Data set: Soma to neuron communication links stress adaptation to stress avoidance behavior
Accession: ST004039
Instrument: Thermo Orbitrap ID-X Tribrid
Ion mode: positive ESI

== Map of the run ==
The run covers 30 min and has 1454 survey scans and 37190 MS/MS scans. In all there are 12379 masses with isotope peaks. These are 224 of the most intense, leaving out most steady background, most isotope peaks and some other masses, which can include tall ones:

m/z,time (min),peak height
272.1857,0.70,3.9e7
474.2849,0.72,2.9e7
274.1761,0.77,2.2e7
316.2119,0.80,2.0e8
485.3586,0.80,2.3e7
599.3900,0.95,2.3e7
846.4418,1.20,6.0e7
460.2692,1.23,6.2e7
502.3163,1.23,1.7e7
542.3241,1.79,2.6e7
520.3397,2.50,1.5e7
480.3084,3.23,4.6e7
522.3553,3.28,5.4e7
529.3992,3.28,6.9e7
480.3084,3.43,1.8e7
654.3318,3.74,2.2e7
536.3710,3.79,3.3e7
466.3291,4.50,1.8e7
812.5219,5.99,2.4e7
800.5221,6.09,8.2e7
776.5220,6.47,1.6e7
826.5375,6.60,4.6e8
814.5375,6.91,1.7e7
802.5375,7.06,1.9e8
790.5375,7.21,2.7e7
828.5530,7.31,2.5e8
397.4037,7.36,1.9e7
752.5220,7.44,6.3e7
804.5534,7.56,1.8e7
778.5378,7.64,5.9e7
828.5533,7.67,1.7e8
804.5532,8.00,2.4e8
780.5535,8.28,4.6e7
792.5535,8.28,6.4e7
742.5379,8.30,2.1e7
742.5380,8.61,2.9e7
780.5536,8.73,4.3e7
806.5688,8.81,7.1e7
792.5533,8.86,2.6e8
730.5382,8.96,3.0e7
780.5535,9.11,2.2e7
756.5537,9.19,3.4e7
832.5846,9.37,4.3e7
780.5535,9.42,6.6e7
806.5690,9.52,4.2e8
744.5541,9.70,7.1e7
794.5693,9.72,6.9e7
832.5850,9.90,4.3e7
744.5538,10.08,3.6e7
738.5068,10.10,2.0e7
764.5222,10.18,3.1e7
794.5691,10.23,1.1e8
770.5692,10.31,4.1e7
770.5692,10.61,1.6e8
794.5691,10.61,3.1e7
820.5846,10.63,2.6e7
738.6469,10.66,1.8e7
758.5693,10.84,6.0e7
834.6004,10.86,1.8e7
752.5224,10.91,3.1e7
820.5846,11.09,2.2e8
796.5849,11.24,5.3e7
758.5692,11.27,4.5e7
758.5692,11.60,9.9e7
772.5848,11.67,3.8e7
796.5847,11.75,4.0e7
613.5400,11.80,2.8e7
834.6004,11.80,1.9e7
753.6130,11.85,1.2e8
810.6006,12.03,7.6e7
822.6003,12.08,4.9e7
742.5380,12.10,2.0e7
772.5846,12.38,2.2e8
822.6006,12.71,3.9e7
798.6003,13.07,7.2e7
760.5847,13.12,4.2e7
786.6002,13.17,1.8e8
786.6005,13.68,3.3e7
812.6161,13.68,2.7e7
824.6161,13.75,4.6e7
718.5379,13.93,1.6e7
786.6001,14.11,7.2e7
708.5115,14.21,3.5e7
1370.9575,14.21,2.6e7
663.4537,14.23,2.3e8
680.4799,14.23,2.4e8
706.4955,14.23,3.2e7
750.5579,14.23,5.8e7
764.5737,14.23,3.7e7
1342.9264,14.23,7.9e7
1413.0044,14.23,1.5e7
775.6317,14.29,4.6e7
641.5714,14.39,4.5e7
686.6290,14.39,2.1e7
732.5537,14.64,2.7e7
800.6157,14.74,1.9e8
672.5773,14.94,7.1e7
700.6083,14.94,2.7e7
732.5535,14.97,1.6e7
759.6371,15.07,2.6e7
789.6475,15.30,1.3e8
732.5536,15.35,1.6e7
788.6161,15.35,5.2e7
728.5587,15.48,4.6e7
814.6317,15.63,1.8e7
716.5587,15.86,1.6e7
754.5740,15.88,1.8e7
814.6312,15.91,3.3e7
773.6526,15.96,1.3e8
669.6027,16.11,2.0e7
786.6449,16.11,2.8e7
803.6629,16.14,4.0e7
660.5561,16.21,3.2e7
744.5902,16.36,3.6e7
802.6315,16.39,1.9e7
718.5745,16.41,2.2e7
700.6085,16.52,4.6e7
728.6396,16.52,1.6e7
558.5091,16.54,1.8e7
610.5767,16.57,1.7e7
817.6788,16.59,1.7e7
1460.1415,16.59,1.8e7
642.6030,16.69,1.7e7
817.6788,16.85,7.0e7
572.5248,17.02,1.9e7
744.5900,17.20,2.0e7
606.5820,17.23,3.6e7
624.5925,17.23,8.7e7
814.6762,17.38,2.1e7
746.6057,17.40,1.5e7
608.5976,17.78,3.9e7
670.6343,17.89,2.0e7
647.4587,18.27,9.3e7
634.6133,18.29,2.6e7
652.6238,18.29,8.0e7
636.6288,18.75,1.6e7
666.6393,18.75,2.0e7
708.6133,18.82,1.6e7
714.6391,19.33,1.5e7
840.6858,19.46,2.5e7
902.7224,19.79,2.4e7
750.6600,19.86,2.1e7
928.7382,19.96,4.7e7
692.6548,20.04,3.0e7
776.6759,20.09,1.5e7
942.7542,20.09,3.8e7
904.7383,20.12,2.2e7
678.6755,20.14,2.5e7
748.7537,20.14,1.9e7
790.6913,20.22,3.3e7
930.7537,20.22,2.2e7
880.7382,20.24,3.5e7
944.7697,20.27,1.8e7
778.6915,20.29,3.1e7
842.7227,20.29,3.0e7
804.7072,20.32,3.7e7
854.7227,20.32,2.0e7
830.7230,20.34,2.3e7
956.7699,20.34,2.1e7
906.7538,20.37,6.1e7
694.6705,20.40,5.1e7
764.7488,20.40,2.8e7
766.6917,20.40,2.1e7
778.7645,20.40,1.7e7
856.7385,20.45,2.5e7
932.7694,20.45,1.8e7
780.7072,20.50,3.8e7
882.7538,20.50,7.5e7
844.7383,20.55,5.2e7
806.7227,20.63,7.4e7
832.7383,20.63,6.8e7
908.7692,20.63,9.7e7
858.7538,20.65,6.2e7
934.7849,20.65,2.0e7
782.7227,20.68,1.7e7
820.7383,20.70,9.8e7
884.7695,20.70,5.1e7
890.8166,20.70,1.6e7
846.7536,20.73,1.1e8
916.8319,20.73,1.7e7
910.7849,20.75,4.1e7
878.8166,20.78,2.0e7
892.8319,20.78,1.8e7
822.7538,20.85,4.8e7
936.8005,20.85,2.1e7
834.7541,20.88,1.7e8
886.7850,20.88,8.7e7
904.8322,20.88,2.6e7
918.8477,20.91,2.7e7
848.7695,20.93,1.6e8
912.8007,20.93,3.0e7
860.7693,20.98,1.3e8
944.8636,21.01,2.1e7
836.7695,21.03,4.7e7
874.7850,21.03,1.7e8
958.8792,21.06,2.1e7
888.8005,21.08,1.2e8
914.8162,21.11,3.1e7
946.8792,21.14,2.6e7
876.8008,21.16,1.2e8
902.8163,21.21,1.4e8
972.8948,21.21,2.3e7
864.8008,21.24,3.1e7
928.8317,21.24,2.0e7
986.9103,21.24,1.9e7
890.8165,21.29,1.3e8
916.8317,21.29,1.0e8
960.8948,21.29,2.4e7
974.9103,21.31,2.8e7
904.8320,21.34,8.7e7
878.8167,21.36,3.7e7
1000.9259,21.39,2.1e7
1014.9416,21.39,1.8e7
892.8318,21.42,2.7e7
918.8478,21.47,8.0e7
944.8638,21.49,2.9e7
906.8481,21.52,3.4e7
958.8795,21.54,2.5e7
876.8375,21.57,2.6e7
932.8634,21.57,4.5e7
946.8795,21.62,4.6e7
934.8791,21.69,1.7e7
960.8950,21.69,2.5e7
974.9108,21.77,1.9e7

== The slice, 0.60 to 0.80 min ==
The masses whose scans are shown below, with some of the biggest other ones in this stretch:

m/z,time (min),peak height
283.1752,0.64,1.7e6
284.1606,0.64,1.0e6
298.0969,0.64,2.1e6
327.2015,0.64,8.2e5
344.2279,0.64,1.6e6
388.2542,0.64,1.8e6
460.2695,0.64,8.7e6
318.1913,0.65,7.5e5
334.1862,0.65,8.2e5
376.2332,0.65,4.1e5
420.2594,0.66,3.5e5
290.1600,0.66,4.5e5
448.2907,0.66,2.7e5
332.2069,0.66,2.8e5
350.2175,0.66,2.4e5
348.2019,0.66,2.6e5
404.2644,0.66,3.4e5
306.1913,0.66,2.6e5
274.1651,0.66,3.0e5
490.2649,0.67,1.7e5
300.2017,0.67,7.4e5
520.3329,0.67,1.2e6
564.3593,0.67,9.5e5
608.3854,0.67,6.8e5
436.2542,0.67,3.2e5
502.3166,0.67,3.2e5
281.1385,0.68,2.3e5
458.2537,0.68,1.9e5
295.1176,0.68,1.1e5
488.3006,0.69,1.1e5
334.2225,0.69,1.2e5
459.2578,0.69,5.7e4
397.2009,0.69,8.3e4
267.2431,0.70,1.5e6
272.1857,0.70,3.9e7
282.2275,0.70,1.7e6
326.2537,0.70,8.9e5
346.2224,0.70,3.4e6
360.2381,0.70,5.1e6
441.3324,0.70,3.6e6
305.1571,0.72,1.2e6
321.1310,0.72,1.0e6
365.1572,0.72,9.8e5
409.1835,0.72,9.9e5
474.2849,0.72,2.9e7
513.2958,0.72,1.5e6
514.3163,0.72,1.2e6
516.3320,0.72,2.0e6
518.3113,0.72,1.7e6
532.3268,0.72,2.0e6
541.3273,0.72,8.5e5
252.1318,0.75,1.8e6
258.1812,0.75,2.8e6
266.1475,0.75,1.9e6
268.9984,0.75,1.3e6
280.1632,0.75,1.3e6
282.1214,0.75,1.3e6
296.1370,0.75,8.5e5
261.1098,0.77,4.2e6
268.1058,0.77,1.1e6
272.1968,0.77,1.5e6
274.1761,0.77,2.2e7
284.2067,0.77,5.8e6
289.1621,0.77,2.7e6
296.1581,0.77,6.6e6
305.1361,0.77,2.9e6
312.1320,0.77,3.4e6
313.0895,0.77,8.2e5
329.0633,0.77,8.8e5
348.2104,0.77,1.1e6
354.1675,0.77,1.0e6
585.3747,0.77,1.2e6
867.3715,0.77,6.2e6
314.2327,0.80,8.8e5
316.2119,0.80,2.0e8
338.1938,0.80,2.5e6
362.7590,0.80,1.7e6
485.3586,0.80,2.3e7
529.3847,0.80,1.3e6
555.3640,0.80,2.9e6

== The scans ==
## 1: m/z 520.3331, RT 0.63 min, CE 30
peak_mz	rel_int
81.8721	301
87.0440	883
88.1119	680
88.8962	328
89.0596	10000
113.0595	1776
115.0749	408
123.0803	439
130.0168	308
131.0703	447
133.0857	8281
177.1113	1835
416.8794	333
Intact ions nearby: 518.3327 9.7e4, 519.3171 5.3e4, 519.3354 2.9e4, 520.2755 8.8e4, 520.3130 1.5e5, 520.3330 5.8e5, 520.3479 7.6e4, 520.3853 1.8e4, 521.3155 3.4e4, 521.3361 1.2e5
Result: The ion is C22H50NO12+. Likely class: Organooxygen compounds.
Fragment ions: m/z 87.0440 C4H7O2+; m/z 89.0596 C4H9O2+; m/z 113.0595 C6H9O2+; m/z 115.0749 C6H11O2+; m/z 123.0803 C8H11O+; m/z 131.0703 C6H11O3+; m/z 133.0857 C6H13O3+; m/z 177.1113 C8H17O4+

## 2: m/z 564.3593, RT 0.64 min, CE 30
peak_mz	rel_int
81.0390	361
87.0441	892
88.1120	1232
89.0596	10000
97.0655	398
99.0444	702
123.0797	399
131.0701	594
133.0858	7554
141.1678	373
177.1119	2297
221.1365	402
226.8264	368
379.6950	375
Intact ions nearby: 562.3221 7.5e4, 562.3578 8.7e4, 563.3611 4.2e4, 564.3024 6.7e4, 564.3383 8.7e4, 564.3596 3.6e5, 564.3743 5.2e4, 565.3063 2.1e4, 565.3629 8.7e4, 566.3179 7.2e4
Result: The ion is C24H54NO13+.
Fragment ions: m/z 87.0441 C4H7O2+; m/z 89.0596 C4H9O2+; m/z 99.0444 C5H7O2+; m/z 131.0701 C6H11O3+; m/z 133.0858 C6H13O3+; m/z 177.1119 C8H17O4+

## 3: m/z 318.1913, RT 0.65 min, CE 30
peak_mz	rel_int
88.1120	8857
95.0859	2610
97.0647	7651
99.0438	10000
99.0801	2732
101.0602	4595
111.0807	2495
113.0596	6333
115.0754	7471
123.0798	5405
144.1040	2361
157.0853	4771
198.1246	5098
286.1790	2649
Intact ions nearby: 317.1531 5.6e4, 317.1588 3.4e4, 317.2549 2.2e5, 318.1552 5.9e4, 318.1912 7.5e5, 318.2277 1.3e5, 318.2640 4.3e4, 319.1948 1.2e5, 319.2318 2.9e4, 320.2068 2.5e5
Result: Ion formula probably C15H28NO6+.
Fragment ions: m/z 95.0859 C7H11+; m/z 97.0647 C6H9O+; m/z 99.0438 C5H7O2+; m/z 99.0801 C6H11O+; m/z 101.0602 C5H9O2+; m/z 111.0807 C7H11O+; m/z 113.0596 C6H9O2+; m/z 115.0754 C6H11O2+; m/z 123.0798 C8H11O+; m/z 157.0853 C8H13O3+

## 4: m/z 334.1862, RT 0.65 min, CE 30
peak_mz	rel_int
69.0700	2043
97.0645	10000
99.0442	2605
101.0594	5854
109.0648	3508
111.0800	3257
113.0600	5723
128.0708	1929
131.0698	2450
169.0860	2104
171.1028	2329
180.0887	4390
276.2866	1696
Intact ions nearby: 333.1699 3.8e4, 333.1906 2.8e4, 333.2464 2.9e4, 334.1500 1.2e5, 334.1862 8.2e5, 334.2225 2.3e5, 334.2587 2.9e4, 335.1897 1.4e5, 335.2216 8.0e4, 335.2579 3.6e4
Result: Fragments with one fitting formula: 169.0860 C9H13O3+, 131.0698 C6H11O3+, 128.0708 C6H10NO2+, 111.0800 C7H11O+, 109.0648 C7H9O+, 101.0594 C5H9O2+, 99.0442 C5H7O2+, 97.0645 C6H9O+, 69.0700 C5H9+.

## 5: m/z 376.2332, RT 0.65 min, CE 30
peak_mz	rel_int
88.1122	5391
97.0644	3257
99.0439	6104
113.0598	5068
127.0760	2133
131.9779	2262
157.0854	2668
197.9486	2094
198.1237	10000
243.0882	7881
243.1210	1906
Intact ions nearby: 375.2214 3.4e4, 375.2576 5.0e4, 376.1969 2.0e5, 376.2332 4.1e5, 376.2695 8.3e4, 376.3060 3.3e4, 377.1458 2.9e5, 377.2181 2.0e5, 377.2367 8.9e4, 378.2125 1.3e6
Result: Ion formula probably C18H34NO7+. This scan alone may not settle the call.
Fragment ions: m/z 88.1122 C5H14N+; m/z 97.0644 C6H9O+; m/z 99.0439 C5H7O2+; m/z 113.0598 C6H9O2+; m/z 127.0760 C7H11O2+; m/z 157.0854 C8H13O3+

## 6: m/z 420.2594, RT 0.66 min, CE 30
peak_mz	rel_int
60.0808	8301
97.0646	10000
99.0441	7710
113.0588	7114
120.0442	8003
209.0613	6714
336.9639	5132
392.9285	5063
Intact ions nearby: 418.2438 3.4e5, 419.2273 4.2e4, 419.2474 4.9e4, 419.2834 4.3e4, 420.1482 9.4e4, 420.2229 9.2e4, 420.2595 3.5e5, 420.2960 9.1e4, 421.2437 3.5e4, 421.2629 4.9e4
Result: Ion formula probably C20H38NO8+. This scan alone may not settle the call.
Fragment ions: m/z 60.0808 C3H10N+; m/z 97.0646 C6H9O+; m/z 99.0441 C5H7O2+; m/z 113.0588 C6H9O2+; m/z 120.0442 C7H6NO+

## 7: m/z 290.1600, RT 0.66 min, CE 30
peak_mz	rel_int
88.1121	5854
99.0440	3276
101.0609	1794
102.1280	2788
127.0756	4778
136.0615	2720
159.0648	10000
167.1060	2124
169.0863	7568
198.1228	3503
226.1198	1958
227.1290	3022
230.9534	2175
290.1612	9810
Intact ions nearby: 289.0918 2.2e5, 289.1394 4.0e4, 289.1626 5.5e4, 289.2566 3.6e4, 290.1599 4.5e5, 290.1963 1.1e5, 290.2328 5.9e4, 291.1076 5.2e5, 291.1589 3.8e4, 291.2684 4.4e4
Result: Fragments with one fitting formula: 159.0648 C7H11O4+, 136.0615 C5H6N5+, 127.0756 C7H11O2+, 102.1280 C6H16N+, 99.0440 C5H7O2+, 88.1121 C5H14N+. Often a marker: 136.0615 (protonated adenine); isomers are possible.

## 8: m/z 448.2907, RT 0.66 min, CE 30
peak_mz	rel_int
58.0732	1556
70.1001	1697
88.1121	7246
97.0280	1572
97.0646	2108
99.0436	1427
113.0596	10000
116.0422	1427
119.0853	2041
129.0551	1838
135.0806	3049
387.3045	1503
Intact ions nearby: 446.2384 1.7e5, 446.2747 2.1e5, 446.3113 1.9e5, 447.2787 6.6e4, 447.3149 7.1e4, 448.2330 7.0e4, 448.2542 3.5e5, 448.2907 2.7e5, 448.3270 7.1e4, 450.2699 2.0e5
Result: Candidate ion formulas, none certain: C22H42NO8+ 0.68. Under C22H42NO8+: peaks explained: 135.0806 C9H11O+, 129.0551 C6H9O3+, 119.0853 C9H11+, 113.0596 C6H9O2+, 99.0436 C5H7O2+, 97.0646 C6H9O+, 97.0280 C5H5O2+. The spectrum may be mixed.

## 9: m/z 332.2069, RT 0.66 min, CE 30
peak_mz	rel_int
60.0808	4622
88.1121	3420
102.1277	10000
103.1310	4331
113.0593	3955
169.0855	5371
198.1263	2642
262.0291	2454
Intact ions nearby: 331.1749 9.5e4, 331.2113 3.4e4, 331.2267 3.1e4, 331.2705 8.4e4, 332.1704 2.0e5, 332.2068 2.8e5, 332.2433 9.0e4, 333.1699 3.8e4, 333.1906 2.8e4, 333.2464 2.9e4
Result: Ion formula probably C16H30NO6+. This scan alone may not settle the call. The spectrum may be mixed.
Fragment ions: m/z 60.0808 C3H10N+; m/z 88.1121 C5H14N+; m/z 102.1277 C6H16N+; m/z 113.0593 C6H9O2+; m/z 169.0855 C9H13O3+

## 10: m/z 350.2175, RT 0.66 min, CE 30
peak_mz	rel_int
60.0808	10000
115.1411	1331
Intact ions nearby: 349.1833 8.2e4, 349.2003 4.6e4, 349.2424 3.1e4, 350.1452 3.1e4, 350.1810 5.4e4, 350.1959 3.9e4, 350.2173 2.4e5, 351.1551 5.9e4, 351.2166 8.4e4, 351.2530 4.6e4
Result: Ion formula probably C16H32NO7+. This scan alone may not settle the call.
Fragment ions: m/z 60.0808 C3H10N+

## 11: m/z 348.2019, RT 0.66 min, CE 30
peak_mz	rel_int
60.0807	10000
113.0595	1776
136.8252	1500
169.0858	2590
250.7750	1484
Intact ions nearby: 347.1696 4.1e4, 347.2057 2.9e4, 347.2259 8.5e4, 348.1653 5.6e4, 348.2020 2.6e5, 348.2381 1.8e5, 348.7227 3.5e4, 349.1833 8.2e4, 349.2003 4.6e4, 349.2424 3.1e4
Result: Ion formula probably C16H30NO7+. This scan alone may not settle the call. The spectrum may be mixed.
Fragment ions: m/z 113.0595 C6H9O2+; m/z 169.0858 C9H13O3+

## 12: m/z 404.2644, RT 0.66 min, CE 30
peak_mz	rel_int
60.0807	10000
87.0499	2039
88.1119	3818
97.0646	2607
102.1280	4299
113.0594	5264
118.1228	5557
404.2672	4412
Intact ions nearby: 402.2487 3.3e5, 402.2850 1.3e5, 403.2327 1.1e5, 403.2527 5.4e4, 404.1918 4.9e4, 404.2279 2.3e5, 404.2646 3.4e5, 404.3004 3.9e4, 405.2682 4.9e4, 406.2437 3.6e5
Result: Ion formula probably C20H38NO7+. This scan alone may not settle the call.
Fragment ions: m/z 60.0807 C3H10N+; m/z 88.1119 C5H14N+; m/z 97.0646 C6H9O+; m/z 102.1280 C6H16N+; m/z 113.0594 C6H9O2+; m/z 118.1228 C6H16NO+; m/z 404.2672 C20H38NO7+ precursor

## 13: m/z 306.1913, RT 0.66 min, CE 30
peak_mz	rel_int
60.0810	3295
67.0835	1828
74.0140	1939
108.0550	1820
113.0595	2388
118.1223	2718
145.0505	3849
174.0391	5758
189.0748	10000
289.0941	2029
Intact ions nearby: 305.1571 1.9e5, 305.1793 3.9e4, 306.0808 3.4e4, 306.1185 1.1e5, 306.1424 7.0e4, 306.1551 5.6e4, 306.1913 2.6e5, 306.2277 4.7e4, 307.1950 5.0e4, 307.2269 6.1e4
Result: The ion is C14H28NO6+. This scan alone may not settle the call. The spectrum may be mixed.
Fragment ions: m/z 113.0595 C6H9O2+; m/z 189.0748 C8H13O5+

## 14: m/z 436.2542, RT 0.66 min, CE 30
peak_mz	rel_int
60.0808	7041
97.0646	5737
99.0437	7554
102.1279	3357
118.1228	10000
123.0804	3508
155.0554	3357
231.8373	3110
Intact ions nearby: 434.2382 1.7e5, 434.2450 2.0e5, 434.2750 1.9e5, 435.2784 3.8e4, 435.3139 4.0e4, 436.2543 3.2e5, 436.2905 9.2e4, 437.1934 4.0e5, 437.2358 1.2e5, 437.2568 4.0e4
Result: Ion formula probably C20H38NO9+. This scan alone may not settle the call.
Fragment ions: m/z 97.0646 C6H9O+; m/z 99.0437 C5H7O2+; m/z 123.0804 C8H11O+; m/z 155.0554 C4H11O6+

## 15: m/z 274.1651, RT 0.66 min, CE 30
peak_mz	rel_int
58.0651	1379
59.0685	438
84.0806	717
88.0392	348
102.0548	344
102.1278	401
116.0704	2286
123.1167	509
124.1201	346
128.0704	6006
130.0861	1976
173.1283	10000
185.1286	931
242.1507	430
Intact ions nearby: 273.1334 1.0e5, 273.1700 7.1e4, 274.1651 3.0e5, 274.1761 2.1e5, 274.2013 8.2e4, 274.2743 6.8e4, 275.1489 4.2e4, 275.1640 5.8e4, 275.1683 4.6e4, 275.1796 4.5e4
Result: Fragments with one fitting formula: 130.0861 C6H12NO2+, 128.0704 C6H10NO2+, 123.1167 C9H15+, 116.0704 C5H10NO2+, 84.0806 C5H10N+, 58.0651 C3H8N+. The spectrum may be mixed.

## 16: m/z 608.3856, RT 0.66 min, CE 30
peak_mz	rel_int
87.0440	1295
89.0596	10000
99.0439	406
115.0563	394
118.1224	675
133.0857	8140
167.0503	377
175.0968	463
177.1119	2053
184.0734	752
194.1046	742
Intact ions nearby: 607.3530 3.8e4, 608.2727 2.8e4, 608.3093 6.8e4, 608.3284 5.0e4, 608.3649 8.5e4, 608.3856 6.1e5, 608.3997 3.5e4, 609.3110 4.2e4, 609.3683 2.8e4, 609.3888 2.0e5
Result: C26H54O14, seen as [M+NH4]+; assigned to HO-PEG13-OH, OCCOCCOCCOCCOCCOCCOCCOCCOCCOCCOCCOCCOCCO. Likely class: Organooxygen compounds.
Fragment ions: m/z 87.0440 C4H7O2+; m/z 89.0596 C4H9O2+; m/z 99.0439 C5H7O2+; m/z 133.0857 C6H13O3+; m/z 175.0968 C8H15O4+; m/z 177.1119 C8H17O4+
Structure candidates for C26H54O14 [M+NH4]+, most likely first: 96% HO-PEG13-OH, OCCOCCOCCOCCOCCOCCOCCOCCOCCOCCOCCOCCOCCO; 4% none of these

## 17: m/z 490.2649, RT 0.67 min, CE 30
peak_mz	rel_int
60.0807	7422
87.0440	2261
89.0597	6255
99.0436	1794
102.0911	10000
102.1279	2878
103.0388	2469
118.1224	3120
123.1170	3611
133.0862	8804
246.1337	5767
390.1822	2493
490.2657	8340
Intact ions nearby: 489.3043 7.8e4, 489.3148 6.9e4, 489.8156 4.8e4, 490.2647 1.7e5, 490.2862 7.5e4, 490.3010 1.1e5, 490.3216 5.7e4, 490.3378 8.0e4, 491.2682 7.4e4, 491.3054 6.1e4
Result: Fragments with one fitting formula: 123.1170 C9H15+, 118.1224 C6H16NO+, 103.0388 C4H7O3+, 102.1279 C6H16N+, 102.0911 C5H12NO+, 99.0436 C5H7O2+, 89.0597 C4H9O2+, 87.0440 C4H7O2+, 60.0807 C3H10N+. Often a marker: 89.0597 (polyethylene glycol unit); isomers are possible. The spectrum may be mixed.

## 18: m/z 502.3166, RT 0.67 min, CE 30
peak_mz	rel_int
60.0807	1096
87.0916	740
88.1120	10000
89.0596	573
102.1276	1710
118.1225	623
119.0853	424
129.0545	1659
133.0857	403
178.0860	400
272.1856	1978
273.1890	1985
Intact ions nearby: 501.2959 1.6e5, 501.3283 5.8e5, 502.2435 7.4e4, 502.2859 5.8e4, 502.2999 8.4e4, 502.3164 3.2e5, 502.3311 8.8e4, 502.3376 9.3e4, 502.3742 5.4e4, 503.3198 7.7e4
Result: Ion formula probably C29H44NO6+. This spectrum alone may not be enough to confirm it. The spectrum may be mixed.
Fragment ions: m/z 119.0853 C9H11+; m/z 129.0545 C6H9O3+; m/z 272.1856 C14H26NO4+

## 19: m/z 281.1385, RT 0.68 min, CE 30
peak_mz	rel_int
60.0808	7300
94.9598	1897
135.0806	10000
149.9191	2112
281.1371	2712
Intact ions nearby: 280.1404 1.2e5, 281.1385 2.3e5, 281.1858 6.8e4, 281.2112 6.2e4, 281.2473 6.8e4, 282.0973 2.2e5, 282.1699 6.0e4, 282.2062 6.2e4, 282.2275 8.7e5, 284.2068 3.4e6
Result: The ion is C15H21O5+. This scan alone may not settle the call. The spectrum may be mixed.

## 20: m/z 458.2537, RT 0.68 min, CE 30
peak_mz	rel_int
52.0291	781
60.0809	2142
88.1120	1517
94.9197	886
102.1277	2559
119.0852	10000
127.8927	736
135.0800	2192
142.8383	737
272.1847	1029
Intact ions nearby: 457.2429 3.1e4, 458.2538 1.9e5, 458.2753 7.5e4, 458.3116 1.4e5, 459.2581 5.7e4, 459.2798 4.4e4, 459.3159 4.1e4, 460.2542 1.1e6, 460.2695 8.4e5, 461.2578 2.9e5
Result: Candidate ion formulas, none certain: C26H36NO6+ 0.85. Under C26H36NO6+: fragment formulas: 272.1847 C14H26NO4+, 135.0800 C9H11O+, 119.0852 C9H11+, 102.1277 C6H16N+, 88.1120 C5H14N+, 60.0809 C3H10N+. The spectrum may be mixed.

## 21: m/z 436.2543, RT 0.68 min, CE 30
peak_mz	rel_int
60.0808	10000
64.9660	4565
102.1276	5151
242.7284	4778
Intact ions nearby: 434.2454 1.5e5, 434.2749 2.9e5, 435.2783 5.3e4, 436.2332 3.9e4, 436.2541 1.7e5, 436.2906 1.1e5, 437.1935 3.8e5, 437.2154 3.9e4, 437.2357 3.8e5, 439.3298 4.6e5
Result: Ion formula probably C20H38NO9+. This scan alone may not settle the call.

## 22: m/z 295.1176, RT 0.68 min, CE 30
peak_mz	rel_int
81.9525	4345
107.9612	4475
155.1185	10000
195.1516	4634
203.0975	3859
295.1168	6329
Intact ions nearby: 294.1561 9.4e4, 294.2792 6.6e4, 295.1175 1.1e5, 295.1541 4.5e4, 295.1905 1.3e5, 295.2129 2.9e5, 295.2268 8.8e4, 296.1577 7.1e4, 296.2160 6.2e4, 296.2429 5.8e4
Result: Ion formula probably C15H19O6+. This scan alone may not settle the call. The spectrum may be mixed.

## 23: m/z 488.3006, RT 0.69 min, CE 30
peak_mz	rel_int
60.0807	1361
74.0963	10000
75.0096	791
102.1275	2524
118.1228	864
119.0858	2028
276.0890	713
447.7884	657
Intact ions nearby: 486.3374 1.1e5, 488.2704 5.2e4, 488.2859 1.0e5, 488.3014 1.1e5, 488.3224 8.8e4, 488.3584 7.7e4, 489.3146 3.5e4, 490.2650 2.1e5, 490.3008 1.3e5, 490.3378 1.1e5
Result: Ion formula probably C28H42NO6+. This scan alone may not settle the call. The spectrum may be mixed.
Fragment ions: m/z 60.0807 C3H10N+; m/z 74.0963 C4H12N+; m/z 102.1275 C6H16N+; m/z 118.1228 C6H16NO+; m/z 119.0858 C9H11+

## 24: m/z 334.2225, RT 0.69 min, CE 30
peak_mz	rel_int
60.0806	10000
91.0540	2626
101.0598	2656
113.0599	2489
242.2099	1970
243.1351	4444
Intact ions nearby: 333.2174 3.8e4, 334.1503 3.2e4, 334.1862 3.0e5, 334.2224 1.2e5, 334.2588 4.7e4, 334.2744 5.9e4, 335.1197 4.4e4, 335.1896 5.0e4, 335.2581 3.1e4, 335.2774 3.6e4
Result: The ion is C16H32NO6+. This scan alone may not settle the call. The spectrum may be mixed.
Fragment ions: m/z 91.0540 C7H7+; m/z 101.0598 C5H9O2+; m/z 113.0599 C6H9O2+

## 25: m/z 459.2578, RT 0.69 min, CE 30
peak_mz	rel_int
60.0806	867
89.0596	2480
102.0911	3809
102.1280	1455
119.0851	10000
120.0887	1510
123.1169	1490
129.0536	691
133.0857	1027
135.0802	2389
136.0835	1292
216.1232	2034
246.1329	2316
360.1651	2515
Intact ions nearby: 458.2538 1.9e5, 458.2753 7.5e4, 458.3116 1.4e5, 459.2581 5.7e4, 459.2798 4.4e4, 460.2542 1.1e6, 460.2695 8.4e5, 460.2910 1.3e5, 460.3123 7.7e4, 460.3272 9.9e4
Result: Fragments with one fitting formula: 135.0802 C9H11O+, 133.0857 C6H13O3+, 123.1169 C9H15+, 119.0851 C9H11+, 102.1280 C6H16N+, 102.0911 C5H12NO+, 89.0596 C4H9O2+, 60.0806 C3H10N+. Often a marker: 89.0596 (polyethylene glycol unit); isomers are possible. The spectrum may be mixed.

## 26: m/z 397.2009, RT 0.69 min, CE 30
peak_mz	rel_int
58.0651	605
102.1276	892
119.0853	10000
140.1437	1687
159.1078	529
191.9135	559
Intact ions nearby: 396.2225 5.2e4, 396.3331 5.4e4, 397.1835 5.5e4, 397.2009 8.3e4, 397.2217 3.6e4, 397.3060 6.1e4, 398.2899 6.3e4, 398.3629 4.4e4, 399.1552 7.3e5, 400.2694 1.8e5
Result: The ion is C24H29O5+. This scan alone may not settle the call. The spectrum may be mixed.
Fragment ions: m/z 119.0853 C9H11+
Structure candidates for C24H30O6 [M+H-H2O]+, most likely first: 17% Dimethyldibenzylidene sorbitol, Cc1ccc(C2OC3COC(c4ccc(C)c(C)c4)OC3C(C(O)CO)O2)cc1C; 6% Cc1ccc(C)c(C2OC3COC(c4cc(C)ccc4C)OC3C(C(O)CO)O2)c1; 77% none of these

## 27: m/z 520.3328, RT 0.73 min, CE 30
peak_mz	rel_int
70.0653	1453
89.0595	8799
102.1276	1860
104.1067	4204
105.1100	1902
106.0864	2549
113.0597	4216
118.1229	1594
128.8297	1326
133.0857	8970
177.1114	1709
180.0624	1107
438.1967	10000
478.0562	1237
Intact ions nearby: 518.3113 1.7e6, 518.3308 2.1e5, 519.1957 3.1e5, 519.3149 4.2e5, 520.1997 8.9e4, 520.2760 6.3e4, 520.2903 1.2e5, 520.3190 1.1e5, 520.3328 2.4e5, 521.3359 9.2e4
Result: Ion formula probably C22H50NO12+. Likely class: Organooxygen compounds. The spectrum may be mixed.
Fragment ions: m/z 89.0595 C4H9O2+; m/z 113.0597 C6H9O2+; m/z 133.0857 C6H13O3+; m/z 177.1114 C8H17O4+

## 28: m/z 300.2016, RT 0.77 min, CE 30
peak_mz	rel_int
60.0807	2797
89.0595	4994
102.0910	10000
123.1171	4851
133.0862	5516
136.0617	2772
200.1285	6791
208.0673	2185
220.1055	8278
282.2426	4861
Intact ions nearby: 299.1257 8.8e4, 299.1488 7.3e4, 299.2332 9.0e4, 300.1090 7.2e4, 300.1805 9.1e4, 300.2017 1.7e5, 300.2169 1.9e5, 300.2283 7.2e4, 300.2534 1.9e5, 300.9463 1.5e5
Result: The ion is C12H30NO7+. Likely class: Organooxygen compounds. This scan alone may not settle the call. The spectrum may be mixed.
Fragment ions: m/z 89.0595 C4H9O2+; m/z 123.1171 C9H15+; m/z 133.0862 C6H13O3+; m/z 200.1285 C10H18NO3+

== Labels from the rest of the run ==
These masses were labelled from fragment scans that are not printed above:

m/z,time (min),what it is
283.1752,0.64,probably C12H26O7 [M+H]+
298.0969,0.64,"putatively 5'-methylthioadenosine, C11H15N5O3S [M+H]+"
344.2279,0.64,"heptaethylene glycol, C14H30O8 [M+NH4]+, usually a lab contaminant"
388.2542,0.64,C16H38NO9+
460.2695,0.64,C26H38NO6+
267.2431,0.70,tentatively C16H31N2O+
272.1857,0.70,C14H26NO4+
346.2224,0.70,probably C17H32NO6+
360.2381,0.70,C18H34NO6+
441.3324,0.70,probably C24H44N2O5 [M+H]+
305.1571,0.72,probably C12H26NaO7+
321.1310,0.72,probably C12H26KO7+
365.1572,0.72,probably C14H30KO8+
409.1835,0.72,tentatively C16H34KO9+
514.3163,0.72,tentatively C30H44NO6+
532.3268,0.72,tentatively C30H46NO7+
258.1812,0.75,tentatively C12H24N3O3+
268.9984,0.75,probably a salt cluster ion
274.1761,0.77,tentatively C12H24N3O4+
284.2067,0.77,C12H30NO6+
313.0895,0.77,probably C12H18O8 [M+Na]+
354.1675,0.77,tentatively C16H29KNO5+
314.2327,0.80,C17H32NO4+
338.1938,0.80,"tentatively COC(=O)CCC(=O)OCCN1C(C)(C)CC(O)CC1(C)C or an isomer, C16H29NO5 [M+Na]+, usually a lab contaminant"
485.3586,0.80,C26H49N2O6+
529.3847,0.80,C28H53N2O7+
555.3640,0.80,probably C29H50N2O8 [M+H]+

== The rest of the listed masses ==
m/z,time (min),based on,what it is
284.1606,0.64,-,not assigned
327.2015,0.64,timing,"probably [M+H]+ of the molecule that gives 344.2279 (heptaethylene glycol), usually a lab contaminant"
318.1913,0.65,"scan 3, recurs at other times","tentatively C15H28NO6+ (perhaps background, or a peak's tail)"
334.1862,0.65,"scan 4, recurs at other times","not assigned (perhaps background, or a peak's tail)"
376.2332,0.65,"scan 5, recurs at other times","tentatively C18H34NO7+ (perhaps background, or a peak's tail)"
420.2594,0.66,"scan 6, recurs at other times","tentatively C20H38NO8+ (perhaps background, or a peak's tail)"
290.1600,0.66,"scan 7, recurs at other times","not assigned (perhaps background, or a peak's tail)"
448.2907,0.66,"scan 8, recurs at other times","not assigned (perhaps background, or a peak's tail)"
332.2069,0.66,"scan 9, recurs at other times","tentatively C16H30NO6+ (the spectrum may be mixed) (perhaps background, or a peak's tail)"
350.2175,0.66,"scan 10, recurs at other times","tentatively C16H32NO7+ (perhaps background, or a peak's tail)"
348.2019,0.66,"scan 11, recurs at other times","tentatively C16H30NO7+ (the spectrum may be mixed) (perhaps background, or a peak's tail)"
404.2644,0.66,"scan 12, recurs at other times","tentatively C20H38NO7+ (perhaps background, or a peak's tail)"
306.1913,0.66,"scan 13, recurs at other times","probably C14H28NO6+ (the spectrum may be mixed) (perhaps background, or a peak's tail)"
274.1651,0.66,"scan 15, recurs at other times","not assigned (perhaps background, or a peak's tail)"
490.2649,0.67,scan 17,not assigned
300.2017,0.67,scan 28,probably C12H30NO7+ (the spectrum may be mixed)
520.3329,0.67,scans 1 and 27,C22H50NO12+
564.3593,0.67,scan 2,C24H54NO13+
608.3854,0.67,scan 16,"HO-PEG13-OH, C26H54O14 [M+NH4]+, usually a lab contaminant"
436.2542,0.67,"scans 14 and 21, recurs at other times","tentatively C20H38NO9+ (perhaps background, or a peak's tail)"
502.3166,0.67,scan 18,tentatively C29H44NO6+ (the spectrum may be mixed)
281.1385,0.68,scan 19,probably C15H21O5+ (the spectrum may be mixed)
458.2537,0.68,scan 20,not assigned
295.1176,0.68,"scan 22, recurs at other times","tentatively C15H19O6+ (the spectrum may be mixed) (perhaps background, or a peak's tail)"
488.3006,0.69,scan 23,tentatively C28H42NO6+ (the spectrum may be mixed)
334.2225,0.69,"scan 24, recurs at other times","probably C16H32NO6+ (the spectrum may be mixed) (perhaps background, or a peak's tail)"
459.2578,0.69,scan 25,not assigned
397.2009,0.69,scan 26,probably C24H29O5+ (the spectrum may be mixed)
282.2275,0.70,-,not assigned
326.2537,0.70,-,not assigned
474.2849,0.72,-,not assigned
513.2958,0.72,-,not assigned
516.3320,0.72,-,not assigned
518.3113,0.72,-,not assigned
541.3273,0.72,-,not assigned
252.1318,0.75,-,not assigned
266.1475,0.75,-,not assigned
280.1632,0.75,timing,probably [M+Na]+ of the molecule that gives 258.1812 (tentatively C12H23N3O3)
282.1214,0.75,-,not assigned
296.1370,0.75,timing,probably [M+K]+ of the molecule that gives 258.1812 (tentatively C12H23N3O3)
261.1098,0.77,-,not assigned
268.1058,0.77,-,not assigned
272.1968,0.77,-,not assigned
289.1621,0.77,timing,probably [M+Na]+ of the molecule that gives 284.2067 (C12H26O6)
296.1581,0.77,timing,probably [M+Na]+ of the molecule that gives 274.1761 (tentatively C12H23N3O4)
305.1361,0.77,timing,probably [M+K]+ of the molecule that gives 284.2067 (C12H26O6)
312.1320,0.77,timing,probably [M+K]+ of the molecule that gives 274.1761 (tentatively C12H23N3O4)
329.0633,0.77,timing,probably [M+K]+ of the molecule that gives 313.0895 (C12H18O8)
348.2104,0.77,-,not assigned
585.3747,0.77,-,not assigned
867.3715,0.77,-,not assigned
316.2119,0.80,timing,"probably [M+H]+ of the molecule that gives 338.1938 (tentatively COC(=O)CCC(=O)OCCN1C(C)(C)CC(O)CC1(C)C or an isomer), usually a lab contaminant"
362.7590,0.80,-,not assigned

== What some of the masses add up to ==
- At 0.64 min, 2 masses probably come from one molecule, heptaethylene glycol (C14H30O8), usually a lab contaminant: 344.2279 [M+NH4]+ and 327.2015 [M+H]+.
- At 0.75 min, 3 masses probably come from one molecule, C12H23N3O3: 258.1812 [M+H]+, 280.1632 [M+Na]+ and 296.1370 [M+K]+.
- At 0.77 min, 2 masses probably come from one molecule, C12H18O8: 313.0895 [M+Na]+ and 329.0633 [M+K]+.
- At 0.77 min, 3 masses probably come from one molecule, C12H23N3O4: 274.1761 [M+H]+, 296.1581 [M+Na]+ and 312.1320 [M+K]+.
- At 0.77 min, 3 masses probably come from one molecule, C12H26O6: 284.2067 [M+NH4]+, 289.1621 [M+Na]+ and 305.1361 [M+K]+.
- At 0.80 min, 2 masses probably come from one molecule, tentatively COC(=O)CCC(=O)OCCN1C(C)(C)CC(O)CC1(C)C or an isomer (C16H29NO5), usually a lab contaminant: 338.1938 [M+Na]+ and 316.2119 [M+H]+.